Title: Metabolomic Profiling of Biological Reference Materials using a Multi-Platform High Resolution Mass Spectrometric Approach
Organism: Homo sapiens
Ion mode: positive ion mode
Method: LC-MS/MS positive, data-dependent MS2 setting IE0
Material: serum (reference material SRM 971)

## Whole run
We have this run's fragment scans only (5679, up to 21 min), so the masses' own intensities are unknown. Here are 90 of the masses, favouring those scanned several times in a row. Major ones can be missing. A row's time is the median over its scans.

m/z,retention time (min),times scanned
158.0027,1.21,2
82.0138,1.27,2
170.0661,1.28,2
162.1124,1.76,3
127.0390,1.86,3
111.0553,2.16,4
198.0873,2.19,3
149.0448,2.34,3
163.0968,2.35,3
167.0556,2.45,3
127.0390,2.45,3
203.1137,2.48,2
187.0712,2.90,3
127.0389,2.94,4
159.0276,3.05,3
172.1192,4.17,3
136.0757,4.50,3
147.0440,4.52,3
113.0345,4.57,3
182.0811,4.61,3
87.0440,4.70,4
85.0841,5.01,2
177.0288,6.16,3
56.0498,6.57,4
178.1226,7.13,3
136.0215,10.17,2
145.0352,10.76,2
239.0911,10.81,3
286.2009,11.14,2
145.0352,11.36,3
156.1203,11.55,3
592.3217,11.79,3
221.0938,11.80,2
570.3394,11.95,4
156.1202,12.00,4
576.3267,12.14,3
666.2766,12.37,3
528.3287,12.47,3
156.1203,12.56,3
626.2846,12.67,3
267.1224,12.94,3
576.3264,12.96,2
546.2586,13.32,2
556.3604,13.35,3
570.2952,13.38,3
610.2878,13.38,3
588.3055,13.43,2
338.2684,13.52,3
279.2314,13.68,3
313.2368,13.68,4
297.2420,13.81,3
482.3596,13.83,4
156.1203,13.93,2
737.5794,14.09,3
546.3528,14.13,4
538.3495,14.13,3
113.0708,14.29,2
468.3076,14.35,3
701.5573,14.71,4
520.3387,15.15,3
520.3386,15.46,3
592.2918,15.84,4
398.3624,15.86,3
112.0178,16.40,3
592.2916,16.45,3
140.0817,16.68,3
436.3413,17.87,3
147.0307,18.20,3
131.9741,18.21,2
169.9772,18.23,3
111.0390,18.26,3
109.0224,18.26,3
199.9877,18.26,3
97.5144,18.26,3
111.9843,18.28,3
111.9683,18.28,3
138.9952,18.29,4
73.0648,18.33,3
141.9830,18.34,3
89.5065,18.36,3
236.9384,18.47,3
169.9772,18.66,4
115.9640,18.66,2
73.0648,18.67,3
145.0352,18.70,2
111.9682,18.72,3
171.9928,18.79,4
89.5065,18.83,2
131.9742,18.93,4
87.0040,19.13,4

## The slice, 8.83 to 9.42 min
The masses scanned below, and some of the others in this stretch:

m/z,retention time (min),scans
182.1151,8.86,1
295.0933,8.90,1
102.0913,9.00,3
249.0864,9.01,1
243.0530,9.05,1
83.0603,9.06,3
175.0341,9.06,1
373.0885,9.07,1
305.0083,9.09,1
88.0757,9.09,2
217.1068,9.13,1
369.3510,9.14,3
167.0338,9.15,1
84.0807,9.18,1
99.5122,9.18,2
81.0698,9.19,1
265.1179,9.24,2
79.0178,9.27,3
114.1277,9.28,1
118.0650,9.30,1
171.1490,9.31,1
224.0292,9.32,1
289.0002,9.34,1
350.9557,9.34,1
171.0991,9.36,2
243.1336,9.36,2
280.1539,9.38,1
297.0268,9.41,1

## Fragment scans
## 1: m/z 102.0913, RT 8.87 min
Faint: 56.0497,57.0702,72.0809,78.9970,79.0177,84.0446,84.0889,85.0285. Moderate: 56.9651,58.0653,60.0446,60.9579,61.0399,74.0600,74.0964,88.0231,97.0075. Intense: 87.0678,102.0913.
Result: Composition C5H12NO+; not identified further. Confidence 0.98.

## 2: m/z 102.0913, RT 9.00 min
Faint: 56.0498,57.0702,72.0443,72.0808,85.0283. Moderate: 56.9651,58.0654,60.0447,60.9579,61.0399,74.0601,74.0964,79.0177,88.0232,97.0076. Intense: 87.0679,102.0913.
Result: Composition C5H12NO+; not identified further. Confidence 0.98.

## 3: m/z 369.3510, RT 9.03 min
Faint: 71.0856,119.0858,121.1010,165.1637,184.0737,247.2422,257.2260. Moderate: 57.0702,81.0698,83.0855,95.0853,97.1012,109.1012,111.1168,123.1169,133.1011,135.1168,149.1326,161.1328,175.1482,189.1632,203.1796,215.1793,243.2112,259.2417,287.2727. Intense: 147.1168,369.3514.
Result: Composition C27H45+; not identified further. Confidence 1.00. Class: Steroids and steroid derivatives.

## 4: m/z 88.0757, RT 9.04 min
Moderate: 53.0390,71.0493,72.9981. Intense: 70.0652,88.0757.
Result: Ion C4H10NO+, likely [M+H]+ of C4H9NO; structure open. Confidence 0.96.
Candidates for C4H9NO [M+H]+, with the chance of each:
- 3-iminobutan-2-ol, CC(=N)C(C)O: 10%
- 4-iminobutan-2-ol, CC(O)CC=N: 8%
- 4-iminobutan-1-ol, N=CCCCO: 5%
- something else: 77%

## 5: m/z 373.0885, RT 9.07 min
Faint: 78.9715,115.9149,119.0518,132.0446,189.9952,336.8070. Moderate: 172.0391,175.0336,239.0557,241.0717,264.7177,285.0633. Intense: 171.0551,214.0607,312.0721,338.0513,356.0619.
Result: Composition C17H18NaO8+; not identified further. Another ion of the same compound would help confirm this.

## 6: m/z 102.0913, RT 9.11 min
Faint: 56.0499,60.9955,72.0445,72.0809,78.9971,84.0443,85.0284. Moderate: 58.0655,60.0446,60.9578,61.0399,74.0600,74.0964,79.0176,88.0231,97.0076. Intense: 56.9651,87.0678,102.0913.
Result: Composition C5H12NO+; not identified further. Confidence 0.98.

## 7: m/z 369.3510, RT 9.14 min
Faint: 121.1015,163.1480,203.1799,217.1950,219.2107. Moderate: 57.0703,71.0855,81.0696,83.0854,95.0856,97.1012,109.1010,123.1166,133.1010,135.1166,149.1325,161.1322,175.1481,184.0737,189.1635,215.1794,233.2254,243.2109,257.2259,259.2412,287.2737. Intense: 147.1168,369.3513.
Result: Composition C27H45+; not identified further. Confidence 1.00. Class: Steroids and steroid derivatives.

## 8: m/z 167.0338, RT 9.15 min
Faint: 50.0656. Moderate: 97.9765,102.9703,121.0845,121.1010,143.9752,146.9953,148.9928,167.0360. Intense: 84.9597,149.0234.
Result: Losses from the precursor: H2O to 149.0234. Ion C8H7O4+, likely [M+H]+ of C8H6O4; structure open.

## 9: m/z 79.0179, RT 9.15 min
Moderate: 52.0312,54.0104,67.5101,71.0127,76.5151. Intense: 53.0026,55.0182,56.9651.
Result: Composition C5H3O+; not identified further. Another ion of the same compound would help confirm this.

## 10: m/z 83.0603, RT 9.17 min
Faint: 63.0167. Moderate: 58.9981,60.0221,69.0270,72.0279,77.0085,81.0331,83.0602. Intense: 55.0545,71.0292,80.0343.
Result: Ion C4H7N2+, likely [M+H]+ of C4H6N2; structure open. Much of the strong signal is not assigned to this ion.

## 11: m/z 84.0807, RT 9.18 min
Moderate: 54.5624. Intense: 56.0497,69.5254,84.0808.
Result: Losses from the precursor: C2H4 to 56.0497. Ion C5H10N+, likely [M+H]+ of C5H9N; structure open. A better scan would help confirm this. Confidence 0.90.
Candidates for C5H9N [M+H]+, with the chance of each:
- Pentanenitrile, CCCCC#N: 29%
- 2-Methylbutyronitrile, CCC(C)C#N: 5%
- 1-methyl-1-azaspiro[2.2]pentane, CN1CC12CC2: 3%
- something else: 63%

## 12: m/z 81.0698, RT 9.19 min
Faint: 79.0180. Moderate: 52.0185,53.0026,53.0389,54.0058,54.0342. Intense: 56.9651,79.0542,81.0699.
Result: Losses from the precursor: C2H4 to 53.0389. Composition C6H9+; not identified further. Another ion of the same compound would help confirm this.

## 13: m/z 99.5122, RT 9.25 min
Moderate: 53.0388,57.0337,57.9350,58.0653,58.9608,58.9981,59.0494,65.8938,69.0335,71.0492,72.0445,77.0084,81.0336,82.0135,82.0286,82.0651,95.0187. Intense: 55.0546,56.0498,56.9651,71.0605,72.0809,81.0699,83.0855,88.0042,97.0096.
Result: No formula scored well. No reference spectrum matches.

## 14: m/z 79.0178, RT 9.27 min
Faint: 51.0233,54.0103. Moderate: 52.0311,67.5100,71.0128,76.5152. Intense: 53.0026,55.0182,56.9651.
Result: Composition C5H3O+; not identified further. Another ion of the same compound would help confirm this.

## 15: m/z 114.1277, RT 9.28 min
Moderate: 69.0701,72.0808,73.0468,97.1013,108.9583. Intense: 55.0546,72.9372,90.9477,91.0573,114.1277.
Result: Losses from the precursor: C3H9N to 55.0546. Composition C7H16N+; not identified further. Much of the strong signal is not assigned to this ion.

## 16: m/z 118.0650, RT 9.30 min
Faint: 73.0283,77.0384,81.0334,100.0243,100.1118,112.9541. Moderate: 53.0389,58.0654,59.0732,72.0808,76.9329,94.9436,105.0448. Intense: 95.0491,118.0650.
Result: Composition C8H8N+; not identified further.

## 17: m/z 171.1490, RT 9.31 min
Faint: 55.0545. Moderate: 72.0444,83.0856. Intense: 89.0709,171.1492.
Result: Ion C9H19N2O+, likely [M+H]+ of C9H18N2O; structure open. Confidence 0.90.
Candidates for C9H18N2O [M+H]+, with the chance of each:
- 3-Cyclohexyl-1,1-dimethylurea, CN(C)C(=O)NC1CCCCC1: 28%
- something else: 72%

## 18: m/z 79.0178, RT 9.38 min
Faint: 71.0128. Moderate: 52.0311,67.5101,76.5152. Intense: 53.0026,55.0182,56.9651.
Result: Composition C5H3O+; not identified further. May be an in-source fragment.

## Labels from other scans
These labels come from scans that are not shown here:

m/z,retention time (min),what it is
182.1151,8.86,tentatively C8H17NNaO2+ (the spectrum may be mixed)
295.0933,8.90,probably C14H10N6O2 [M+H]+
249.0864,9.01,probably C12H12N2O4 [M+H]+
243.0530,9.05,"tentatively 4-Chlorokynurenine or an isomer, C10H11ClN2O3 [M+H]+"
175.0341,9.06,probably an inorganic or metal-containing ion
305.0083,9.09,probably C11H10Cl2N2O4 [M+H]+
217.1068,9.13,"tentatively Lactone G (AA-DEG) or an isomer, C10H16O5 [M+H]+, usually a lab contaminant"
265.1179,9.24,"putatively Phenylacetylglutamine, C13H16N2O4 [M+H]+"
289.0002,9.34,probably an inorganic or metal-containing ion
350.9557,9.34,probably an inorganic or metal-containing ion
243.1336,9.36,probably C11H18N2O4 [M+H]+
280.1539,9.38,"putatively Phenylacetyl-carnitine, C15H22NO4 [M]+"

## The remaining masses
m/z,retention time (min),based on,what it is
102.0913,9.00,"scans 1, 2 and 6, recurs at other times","C5H12NO+ (perhaps background, or a peak's tail)"
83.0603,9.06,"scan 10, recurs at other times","probably C4H6N2 [M+H]+ (the spectrum may be mixed) (perhaps background, or a peak's tail)"
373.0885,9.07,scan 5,probably C17H18NaO8+
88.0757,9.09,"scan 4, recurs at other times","probably C4H9NO [M+H]+ (perhaps background, or a peak's tail)"
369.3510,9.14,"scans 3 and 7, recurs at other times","C27H45+ (perhaps background, or a peak's tail)"
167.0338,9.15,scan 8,probably C8H6O4 [M+H]+
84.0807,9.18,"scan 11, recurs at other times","probably C5H9N [M+H]+ (perhaps background, or a peak's tail)"
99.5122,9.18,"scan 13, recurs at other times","unknown (perhaps background, or a peak's tail)"
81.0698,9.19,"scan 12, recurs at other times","probably C6H9+ (perhaps background, or a peak's tail)"
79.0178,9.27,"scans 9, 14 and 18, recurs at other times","probably C5H3O+ (perhaps background, or a peak's tail)"
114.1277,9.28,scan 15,probably C7H16N+ (the spectrum may be mixed)
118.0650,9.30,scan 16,probably C8H8N+
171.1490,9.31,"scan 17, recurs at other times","probably C9H18N2O [M+H]+ (perhaps background, or a peak's tail)"
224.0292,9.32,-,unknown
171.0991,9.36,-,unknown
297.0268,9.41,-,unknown